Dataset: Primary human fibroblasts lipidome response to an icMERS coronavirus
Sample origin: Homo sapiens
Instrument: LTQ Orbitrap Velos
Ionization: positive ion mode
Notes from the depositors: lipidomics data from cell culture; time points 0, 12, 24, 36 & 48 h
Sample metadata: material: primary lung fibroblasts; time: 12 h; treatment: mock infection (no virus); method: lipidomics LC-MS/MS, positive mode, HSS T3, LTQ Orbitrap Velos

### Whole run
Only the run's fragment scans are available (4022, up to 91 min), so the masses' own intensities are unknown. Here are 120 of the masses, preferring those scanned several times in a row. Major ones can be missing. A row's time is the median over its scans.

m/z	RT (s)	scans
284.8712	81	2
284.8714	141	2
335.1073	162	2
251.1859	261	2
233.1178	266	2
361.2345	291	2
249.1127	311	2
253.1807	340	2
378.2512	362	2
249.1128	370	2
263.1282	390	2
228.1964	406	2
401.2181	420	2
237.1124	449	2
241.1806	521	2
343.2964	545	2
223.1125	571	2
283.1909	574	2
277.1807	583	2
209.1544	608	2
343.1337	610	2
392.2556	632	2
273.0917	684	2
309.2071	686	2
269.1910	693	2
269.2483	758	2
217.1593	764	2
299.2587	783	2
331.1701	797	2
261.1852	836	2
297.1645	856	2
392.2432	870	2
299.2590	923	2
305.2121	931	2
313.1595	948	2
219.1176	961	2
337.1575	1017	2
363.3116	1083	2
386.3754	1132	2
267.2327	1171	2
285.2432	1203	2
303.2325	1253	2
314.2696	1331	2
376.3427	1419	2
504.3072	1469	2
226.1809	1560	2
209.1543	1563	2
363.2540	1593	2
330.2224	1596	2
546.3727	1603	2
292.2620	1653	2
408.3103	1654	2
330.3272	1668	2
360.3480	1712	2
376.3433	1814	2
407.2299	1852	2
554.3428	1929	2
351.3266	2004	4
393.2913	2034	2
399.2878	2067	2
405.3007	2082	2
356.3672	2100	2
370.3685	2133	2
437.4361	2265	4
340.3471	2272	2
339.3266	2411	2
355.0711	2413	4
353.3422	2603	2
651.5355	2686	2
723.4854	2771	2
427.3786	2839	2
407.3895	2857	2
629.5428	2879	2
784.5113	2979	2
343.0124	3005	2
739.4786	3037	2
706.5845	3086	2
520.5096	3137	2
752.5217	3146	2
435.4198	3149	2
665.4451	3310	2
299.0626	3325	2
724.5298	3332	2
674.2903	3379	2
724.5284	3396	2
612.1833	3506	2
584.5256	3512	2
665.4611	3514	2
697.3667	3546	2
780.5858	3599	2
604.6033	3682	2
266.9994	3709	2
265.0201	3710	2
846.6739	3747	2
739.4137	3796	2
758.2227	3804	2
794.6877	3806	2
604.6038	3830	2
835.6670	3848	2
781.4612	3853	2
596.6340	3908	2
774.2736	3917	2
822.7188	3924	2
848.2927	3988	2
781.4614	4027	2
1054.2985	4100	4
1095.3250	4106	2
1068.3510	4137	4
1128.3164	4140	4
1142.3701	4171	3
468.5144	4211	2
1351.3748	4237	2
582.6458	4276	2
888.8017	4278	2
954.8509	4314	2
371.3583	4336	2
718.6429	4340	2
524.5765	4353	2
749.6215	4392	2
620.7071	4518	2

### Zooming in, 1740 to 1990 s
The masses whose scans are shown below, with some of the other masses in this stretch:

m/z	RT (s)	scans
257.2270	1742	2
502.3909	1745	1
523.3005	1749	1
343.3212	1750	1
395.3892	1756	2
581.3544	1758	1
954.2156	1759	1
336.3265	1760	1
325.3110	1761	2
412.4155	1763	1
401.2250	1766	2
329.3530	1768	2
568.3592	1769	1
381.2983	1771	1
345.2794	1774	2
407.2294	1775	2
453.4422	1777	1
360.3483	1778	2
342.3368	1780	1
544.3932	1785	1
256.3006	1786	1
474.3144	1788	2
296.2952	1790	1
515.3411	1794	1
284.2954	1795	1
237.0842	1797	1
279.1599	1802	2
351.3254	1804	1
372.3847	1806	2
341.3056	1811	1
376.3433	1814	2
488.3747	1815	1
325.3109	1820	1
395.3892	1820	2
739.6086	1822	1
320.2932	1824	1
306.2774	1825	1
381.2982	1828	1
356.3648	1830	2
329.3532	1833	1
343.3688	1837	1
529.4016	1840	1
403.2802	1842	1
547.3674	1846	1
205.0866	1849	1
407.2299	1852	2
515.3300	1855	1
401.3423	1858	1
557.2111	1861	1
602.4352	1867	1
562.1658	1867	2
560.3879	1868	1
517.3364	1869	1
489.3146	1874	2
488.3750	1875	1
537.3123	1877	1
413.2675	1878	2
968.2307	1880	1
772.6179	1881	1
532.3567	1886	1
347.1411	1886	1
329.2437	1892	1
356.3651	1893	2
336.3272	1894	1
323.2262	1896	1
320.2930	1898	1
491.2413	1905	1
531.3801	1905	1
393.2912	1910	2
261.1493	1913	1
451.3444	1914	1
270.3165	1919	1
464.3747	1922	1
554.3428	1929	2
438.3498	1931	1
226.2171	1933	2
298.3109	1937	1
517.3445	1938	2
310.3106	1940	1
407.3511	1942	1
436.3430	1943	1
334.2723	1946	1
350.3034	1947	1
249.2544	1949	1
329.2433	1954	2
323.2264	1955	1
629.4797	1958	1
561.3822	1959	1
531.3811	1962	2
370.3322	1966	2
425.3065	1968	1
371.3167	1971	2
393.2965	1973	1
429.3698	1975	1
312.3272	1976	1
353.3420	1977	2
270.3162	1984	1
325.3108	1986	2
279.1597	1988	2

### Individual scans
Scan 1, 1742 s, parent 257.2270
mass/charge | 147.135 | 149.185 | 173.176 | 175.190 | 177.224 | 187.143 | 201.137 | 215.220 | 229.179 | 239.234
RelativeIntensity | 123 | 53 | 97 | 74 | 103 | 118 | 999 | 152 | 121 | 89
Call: The ion is C19H29+. This scan alone may not settle the call. Much of the strong signal is not assigned to this ion.

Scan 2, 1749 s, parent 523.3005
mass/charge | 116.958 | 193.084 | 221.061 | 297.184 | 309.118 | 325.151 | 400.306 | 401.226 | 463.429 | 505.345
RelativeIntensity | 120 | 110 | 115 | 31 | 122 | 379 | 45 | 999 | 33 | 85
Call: Formula candidates: C25H44N2NaO8+ 0.13. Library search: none.

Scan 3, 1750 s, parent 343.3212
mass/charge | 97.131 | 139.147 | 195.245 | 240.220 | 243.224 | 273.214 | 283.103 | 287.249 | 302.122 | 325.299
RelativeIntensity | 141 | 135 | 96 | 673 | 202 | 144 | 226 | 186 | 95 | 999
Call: Best ion formula, uncertain: C21H43O3+. Much of the strong signal is not assigned to this ion.

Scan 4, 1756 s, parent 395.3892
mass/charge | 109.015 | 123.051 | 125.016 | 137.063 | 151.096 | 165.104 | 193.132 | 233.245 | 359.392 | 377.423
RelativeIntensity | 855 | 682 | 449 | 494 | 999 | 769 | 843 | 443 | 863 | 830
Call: The ion is C26H51O2+. This scan alone may not settle the call. Much of the strong signal is not assigned to this ion.

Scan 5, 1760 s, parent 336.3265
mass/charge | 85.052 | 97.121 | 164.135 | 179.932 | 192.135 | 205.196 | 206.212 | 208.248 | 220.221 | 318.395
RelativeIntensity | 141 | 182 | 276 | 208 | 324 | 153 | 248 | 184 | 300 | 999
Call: The ion is C22H42NO+. This scan alone may not settle the call. Much of the strong signal is not assigned to this ion.

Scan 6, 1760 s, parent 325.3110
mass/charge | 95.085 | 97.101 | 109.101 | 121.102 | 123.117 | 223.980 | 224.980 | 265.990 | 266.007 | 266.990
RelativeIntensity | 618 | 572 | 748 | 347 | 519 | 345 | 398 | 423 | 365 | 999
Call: Best ion formula, uncertain: C21H41O2+.

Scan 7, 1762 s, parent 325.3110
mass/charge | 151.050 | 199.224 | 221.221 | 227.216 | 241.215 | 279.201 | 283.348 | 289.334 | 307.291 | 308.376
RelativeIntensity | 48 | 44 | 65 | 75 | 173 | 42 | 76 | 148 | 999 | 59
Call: Best ion formula, uncertain: C21H41O2+. This scan alone may not settle the call. Much of the strong signal is not assigned to this ion.

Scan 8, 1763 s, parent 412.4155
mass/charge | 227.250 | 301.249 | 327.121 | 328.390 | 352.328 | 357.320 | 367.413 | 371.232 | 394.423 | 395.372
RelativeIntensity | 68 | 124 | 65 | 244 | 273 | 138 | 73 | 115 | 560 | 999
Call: Best ion formula, uncertain: C26H54NO2+. Much of the strong signal is not assigned to this ion.

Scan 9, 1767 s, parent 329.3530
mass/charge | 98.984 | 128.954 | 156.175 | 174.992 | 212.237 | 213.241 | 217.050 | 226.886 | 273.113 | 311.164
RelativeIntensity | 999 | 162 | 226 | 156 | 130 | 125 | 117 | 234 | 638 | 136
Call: By mass alone: 156.175 C10H22N+. No confident formula. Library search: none.

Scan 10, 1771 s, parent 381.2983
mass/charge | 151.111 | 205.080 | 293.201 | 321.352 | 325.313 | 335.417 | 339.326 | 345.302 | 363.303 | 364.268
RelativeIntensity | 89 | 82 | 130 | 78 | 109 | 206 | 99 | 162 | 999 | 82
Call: Best ion formula, uncertain: C21H42NaO4+. This scan alone may not settle the call. Much of the strong signal is not assigned to this ion.

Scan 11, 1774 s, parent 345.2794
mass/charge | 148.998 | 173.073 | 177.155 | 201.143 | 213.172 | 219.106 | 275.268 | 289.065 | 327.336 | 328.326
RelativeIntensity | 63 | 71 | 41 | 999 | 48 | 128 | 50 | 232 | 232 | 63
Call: Best ion formula, uncertain: C23H37O2+. This scan alone may not settle the call. Much of the strong signal is not assigned to this ion.

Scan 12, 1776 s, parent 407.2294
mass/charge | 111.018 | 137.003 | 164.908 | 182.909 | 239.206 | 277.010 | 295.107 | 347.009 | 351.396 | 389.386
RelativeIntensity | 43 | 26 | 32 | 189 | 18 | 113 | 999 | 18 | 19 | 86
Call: The ion is C20H39O4S2+. This scan alone may not settle the call. Much of the strong signal is not assigned to this ion.

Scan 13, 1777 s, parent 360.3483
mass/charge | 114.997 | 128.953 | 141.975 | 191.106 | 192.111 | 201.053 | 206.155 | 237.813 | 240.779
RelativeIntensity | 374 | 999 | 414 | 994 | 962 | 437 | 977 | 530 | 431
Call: Best ion formula, uncertain: C21H46NO3+. This scan alone may not settle the call.

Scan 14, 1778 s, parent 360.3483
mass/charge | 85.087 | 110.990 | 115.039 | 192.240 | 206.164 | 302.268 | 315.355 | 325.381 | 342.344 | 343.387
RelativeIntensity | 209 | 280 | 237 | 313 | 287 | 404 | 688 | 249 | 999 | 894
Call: Best ion formula, uncertain: C21H46NO3+. Much of the strong signal is not assigned to this ion.

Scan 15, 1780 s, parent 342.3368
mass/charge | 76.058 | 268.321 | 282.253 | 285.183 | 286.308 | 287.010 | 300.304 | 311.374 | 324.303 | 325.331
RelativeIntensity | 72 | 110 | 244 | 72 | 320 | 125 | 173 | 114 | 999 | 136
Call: Best ion formula, uncertain: C21H44NO2+. Confidence 0.85.

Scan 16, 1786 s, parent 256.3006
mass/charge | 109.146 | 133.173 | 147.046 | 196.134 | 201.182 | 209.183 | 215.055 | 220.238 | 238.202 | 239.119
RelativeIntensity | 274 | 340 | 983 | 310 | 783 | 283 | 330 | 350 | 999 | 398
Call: Best ion formula, uncertain: C17H38N+. Much of the strong signal is not assigned to this ion.

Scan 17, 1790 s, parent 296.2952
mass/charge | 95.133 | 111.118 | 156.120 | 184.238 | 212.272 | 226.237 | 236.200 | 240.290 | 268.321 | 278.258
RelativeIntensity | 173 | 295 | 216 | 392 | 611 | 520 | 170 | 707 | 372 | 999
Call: Best ion formula, uncertain: C19H38NO+. Much of the strong signal is not assigned to this ion.

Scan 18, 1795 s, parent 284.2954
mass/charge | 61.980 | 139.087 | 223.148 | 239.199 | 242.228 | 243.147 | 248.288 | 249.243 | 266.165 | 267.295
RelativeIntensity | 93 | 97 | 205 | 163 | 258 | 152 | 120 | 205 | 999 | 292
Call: Best ion formula, uncertain: C18H38NO+. Much of the strong signal is not assigned to this ion.

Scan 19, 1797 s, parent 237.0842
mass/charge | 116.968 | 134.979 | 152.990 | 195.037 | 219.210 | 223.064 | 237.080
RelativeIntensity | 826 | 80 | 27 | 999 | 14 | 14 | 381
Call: Probably not a sample metabolite as such: calcium adduct ion, CaC8H21O3S+. Confidence 0.93.

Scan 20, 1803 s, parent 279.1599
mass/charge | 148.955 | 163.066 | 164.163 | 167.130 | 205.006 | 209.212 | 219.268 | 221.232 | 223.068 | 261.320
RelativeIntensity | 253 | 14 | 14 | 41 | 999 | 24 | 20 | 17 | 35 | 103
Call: The ion is C16H23O4+. This scan alone may not settle the call. Much of the strong signal is not assigned to this ion.

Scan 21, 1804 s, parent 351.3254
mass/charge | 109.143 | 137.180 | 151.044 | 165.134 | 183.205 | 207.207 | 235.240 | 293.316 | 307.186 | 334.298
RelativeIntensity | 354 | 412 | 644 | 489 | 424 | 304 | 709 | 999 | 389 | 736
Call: Neutral losses: NH3 to 334.298. No confident formula. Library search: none.

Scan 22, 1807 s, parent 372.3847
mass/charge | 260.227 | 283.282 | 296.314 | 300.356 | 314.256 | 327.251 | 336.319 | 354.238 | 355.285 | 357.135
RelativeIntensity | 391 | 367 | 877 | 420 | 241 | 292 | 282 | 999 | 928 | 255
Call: The ion is C23H50NO2+. This scan alone may not settle the call. Much of the strong signal is not assigned to this ion.

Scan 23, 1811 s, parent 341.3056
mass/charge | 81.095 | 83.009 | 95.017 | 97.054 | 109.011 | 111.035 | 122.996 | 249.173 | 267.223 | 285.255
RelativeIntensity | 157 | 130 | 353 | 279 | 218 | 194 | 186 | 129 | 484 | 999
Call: Best ion formula, uncertain: C21H41O3+. This scan alone may not settle the call. Much of the strong signal is not assigned to this ion.

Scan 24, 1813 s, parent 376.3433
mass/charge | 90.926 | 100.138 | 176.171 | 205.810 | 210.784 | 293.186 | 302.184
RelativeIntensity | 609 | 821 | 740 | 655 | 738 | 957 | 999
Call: Best ion formula, uncertain: C21H46NO4+. This scan alone may not settle the call.

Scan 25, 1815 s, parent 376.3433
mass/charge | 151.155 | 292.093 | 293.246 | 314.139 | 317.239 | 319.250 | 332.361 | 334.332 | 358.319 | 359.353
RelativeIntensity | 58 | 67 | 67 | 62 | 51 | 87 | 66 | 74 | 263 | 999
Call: Best ion formula, uncertain: C21H46NO4+. This scan alone may not settle the call. Much of the strong signal is not assigned to this ion.

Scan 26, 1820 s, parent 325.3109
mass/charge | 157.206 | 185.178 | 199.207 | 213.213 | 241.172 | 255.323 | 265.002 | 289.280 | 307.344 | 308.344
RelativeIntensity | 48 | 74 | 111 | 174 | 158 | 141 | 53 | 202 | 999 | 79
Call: The ion is C21H41O2+. This scan alone may not settle the call. Much of the strong signal is not assigned to this ion.

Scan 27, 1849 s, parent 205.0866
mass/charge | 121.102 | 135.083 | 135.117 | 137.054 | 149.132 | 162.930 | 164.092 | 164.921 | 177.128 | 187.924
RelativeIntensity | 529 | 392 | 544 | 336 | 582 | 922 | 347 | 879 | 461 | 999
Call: Best ion formula, uncertain: C12H13O3+. The call may need more than this one scan.

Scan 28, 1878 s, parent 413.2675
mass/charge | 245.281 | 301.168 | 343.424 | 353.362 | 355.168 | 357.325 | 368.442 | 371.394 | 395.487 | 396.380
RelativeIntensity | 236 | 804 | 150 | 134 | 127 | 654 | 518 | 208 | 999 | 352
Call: The ion is C24H38NaO4+. This scan alone may not settle the call. Much of the strong signal is not assigned to this ion.

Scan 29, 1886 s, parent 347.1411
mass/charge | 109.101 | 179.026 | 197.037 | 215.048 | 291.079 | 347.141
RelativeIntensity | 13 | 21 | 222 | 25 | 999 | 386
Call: Neutral losses: C4H8 to 291.079. Formula candidates: C19H24O4P+ 0.79; C20H24ClO3+ 0.13. Top candidate: [M+H]+ of C19H23O4P. If C19H24O4P+: fragments: 291.079 C15H16O4P+, 197.037 C9H10O3P+. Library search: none.

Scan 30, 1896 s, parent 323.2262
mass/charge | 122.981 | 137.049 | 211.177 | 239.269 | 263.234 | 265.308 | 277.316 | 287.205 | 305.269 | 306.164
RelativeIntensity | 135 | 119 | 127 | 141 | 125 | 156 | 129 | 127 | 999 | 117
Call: Neutral losses: 2 H2O to 287.205. No confident formula. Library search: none.

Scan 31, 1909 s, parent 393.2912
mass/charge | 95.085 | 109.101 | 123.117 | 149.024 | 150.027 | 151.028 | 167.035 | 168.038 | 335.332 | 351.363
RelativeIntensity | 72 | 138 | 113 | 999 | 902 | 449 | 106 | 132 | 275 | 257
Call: By mass alone: 123.117 C9H15+, 109.101 C8H13+, 95.085 C7H11+. No confident formula. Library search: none.

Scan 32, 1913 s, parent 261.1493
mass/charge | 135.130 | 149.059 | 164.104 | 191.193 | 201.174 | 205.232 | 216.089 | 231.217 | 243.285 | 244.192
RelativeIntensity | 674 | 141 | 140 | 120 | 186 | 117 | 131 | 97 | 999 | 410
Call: Best ion formula, uncertain: C16H21O3+. This scan alone may not settle the call. Much of the strong signal is not assigned to this ion.

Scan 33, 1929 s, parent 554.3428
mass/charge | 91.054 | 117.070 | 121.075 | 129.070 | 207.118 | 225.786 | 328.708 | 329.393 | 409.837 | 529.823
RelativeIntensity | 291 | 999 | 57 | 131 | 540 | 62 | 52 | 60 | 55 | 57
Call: Formula candidates: C40H44NO+ 0.54. Top candidate: [M+H]+ of C40H43NO. If C40H44NO+: fragments: 207.118 C16H15+, 129.070 C10H9+, 117.070 C9H9+, 91.054 C7H7+. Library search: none.

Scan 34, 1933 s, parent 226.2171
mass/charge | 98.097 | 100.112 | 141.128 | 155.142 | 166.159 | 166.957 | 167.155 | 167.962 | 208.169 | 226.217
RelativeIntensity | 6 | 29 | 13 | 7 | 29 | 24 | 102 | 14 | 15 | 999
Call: Best ion formula, uncertain: C14H28NO+. The call may need more than this one scan.

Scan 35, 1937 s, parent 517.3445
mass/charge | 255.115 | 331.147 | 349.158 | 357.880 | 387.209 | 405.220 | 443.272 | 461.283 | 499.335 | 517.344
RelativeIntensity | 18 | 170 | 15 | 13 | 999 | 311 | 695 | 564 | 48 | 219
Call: Neutral losses: C4H8 to 461.283. Formula candidates: C31H50O4P+ 0.86; C36H46NaO+ 0.10. Top candidate: [M+H]+ of C31H49O4P. If C31H50O4P+: assigned product ions: 499.335 C31H48O3P+, 461.283 C27H42O4P+, 443.272 C27H40O3P+, 405.220 C23H34O4P+, 387.209 C23H32O3P+, 331.147 C19H24O3P+. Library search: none.

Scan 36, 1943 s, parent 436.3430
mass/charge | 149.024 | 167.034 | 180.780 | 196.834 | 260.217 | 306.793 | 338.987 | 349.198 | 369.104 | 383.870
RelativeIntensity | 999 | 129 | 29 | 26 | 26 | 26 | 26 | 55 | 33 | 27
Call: Best ion formula, uncertain: C26H46NO4+. This scan alone may not settle the call. Confidence 0.87.
Chance of each structure for C26H42O4 [M+NH4]+:
- Dinonyl phthalate, CCCCCCCCCOC(=O)c1ccccc1C(=O)OCCCCCCCCC, p=0.10
- 2-octadecoxycarbonylbenzoic acid, CCCCCCCCCCCCCCCCCCOC(=O)c1ccccc1C(=O)O, p=0.07
- Octyl decyl phthalate, CCCCCCCCCCOC(=O)c1ccccc1C(=O)OCCCCCCCC, p=0.04
- 2-(16-methylheptadecan-7-yloxycarbonyl)benzoic acid, CCCCCCC(CCCCCCCCC(C)C)OC(=O)c1ccccc1C(=O)O, p=0.04
- 2-(2-methylheptadecan-4-yloxycarbonyl)benzoic acid, CCCCCCCCCCCCCC(CC(C)C)OC(=O)c1ccccc1C(=O)O, p=0.04
- other, p=0.71
Peak formulas, by exact mass:
- 149.024 C8H5O3+
- 167.034 C8H7O4+

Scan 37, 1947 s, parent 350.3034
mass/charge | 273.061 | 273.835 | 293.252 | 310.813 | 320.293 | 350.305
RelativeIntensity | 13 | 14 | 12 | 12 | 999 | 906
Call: Best ion formula, uncertain: C20H41NNaO2+. Confidence 0.62.
Peak formulas, by exact mass:
- 320.293 C19H39NNaO+
- 350.305 C20H41NNaO2+ (precursor)

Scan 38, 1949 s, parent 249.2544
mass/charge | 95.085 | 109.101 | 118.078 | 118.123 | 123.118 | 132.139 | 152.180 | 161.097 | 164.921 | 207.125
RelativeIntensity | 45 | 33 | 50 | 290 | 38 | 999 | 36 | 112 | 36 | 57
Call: By mass alone: 132.139 C7H18NO+, 118.123 C6H16NO+. No confident formula. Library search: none.

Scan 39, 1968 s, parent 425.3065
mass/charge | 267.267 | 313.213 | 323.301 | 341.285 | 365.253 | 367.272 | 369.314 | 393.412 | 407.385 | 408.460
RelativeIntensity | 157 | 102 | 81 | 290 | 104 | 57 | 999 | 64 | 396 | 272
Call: Best ion formula, uncertain: C28H41O3+. Confidence 0.59.
Peak formulas, by exact mass:
- 341.285 C24H37O+
- 369.314 C26H41O+

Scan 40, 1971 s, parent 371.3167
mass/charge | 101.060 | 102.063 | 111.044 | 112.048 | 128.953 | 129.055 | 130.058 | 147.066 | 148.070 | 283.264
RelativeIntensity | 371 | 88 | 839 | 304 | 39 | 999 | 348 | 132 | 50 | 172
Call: Tentatively Di(2-ethylhexyl) adipate, CCCCC(CC)COC(=O)CCCCC(=O)OCC(CC)CCCC (C22H42O4, [M+H]+). Confidence 0.61.
Chance of each structure for C22H42O4 [M+H]+:
- Di(2-ethylhexyl) adipate, CCCCC(CC)COC(=O)CCCCC(=O)OCC(CC)CCCC, p=0.61
- Dioctyl adipate, CCCCCCCCOC(=O)CCCCC(=O)OCCCCCCCC, p=0.08
- other, p=0.31
Peak formulas, by exact mass:
- 101.060 C5H9O2+
- 111.044 C6H7O2+
- 129.055 C6H9O3+
- 147.066 C6H11O4+
- 283.264 C18H35O2+

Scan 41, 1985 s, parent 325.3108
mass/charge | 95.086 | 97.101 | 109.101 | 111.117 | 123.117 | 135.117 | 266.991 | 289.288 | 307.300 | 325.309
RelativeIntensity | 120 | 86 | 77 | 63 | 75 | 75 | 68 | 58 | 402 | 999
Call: C21H41O2+; most likely C21H40O2 as [M+H]+. No structure assigned. Confidence 0.71.
Peak formulas, by exact mass:
- 95.086 C7H11+
- 97.101 C7H13+
- 109.101 C8H13+
- 111.117 C8H15+
- 123.117 C9H15+
- 135.117 C10H15+
- 289.288 C21H37+
- 307.300 C21H39O+
- 325.309 C21H41O2+ (precursor)

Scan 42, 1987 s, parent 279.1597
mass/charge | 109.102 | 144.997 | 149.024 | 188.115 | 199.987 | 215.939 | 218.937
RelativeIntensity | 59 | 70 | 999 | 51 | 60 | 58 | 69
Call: Tentatively Dibutyl phthalate, CCCCOC(=O)c1ccccc1C(=O)OCCCC or a related isomer (C16H22O4, [M+H]+). Confidence 0.51. Class: Benzene and substituted derivatives.
Peak formulas, by exact mass:
- 109.102 C8H13+
- 149.024 C8H5O3+

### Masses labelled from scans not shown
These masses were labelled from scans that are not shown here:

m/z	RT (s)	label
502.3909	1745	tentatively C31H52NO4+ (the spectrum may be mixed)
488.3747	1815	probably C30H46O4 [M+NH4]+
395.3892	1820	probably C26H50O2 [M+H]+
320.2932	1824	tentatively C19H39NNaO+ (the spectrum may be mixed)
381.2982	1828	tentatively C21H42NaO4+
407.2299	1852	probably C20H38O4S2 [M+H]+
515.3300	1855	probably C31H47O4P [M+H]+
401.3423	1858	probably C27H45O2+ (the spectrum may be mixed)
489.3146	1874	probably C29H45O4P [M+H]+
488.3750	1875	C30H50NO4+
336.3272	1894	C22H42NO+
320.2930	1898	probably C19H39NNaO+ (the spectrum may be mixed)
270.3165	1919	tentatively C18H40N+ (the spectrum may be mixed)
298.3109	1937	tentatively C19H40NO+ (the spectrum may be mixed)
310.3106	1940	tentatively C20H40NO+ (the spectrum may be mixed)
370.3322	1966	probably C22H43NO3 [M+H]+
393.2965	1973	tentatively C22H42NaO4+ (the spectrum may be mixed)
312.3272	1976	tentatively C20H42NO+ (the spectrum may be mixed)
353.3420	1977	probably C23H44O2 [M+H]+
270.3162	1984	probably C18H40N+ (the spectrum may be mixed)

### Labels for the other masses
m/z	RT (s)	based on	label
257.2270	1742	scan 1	probably C19H29+ (the spectrum may be mixed)
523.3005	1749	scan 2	unlabelled
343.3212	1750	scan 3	tentatively C21H43O3+ (the spectrum may be mixed)
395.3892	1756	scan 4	probably C26H51O2+ (the spectrum may be mixed)
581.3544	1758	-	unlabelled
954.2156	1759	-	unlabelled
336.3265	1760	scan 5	probably C22H42NO+ (the spectrum may be mixed)
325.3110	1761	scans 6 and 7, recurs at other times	tentatively C21H41O2+ (perhaps background, or a peak's tail)
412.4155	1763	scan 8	tentatively C26H54NO2+ (the spectrum may be mixed)
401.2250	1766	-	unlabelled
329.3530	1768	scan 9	unlabelled
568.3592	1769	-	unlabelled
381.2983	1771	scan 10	tentatively C21H42NaO4+ (the spectrum may be mixed)
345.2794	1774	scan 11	tentatively C23H37O2+ (the spectrum may be mixed)
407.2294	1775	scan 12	probably C20H39O4S2+ (the spectrum may be mixed)
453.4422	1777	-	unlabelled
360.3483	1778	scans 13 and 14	tentatively C21H46NO3+
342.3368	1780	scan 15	tentatively C21H44NO2+
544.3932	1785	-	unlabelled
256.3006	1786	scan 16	tentatively C17H38N+ (the spectrum may be mixed)
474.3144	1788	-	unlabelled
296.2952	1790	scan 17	tentatively C19H38NO+ (the spectrum may be mixed)
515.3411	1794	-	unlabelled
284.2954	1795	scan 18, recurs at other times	tentatively C18H38NO+ (the spectrum may be mixed) (perhaps background, or a peak's tail)
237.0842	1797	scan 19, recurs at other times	probably a calcium adduct ion (perhaps background, or a peak's tail)
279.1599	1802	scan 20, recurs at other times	probably C16H23O4+ (the spectrum may be mixed) (perhaps background, or a peak's tail)
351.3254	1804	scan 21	unlabelled
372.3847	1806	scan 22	probably C23H50NO2+ (the spectrum may be mixed)
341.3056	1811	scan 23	tentatively C21H41O3+ (the spectrum may be mixed)
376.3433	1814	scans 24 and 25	tentatively C21H46NO4+
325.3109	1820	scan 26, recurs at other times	probably C21H41O2+ (the spectrum may be mixed) (perhaps background, or a peak's tail)
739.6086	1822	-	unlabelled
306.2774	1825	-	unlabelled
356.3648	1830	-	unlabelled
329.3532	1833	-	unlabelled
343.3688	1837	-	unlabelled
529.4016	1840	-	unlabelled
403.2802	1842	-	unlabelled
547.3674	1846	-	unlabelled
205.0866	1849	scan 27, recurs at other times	tentatively C12H13O3+ (perhaps background, or a peak's tail)
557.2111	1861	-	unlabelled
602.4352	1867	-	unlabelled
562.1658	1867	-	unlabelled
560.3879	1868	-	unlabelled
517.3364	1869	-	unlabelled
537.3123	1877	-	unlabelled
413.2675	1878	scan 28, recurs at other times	probably C24H38NaO4+ (the spectrum may be mixed) (perhaps background, or a peak's tail)
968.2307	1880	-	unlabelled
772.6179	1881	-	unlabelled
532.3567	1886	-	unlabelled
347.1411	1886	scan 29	unlabelled
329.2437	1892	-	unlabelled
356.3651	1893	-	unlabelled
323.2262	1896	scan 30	unlabelled
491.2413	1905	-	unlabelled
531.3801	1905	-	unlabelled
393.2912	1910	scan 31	unlabelled
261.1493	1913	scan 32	tentatively C16H21O3+ (the spectrum may be mixed)
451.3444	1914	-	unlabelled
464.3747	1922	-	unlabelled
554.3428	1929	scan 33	unlabelled
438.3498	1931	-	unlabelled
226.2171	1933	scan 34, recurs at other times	tentatively C14H28NO+ (perhaps background, or a peak's tail)
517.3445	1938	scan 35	unlabelled
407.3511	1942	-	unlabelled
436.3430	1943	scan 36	tentatively C26H46NO4+
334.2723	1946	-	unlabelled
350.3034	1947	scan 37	tentatively C20H41NNaO2+
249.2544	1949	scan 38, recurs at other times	unlabelled (perhaps background, or a peak's tail)
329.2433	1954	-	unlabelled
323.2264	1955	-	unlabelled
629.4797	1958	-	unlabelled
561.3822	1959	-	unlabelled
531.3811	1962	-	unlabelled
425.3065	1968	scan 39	tentatively C28H41O3+
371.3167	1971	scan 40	tentatively Di(2-ethylhexyl) adipate, C22H42O4 [M+H]+, usually a lab contaminant
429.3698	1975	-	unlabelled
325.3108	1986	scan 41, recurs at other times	probably C21H40O2 [M+H]+ (perhaps background, or a peak's tail)
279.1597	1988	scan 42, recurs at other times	tentatively Dibutyl phthalate or an isomer, C16H22O4 [M+H]+, usually a lab contaminant (perhaps background, or a peak's tail)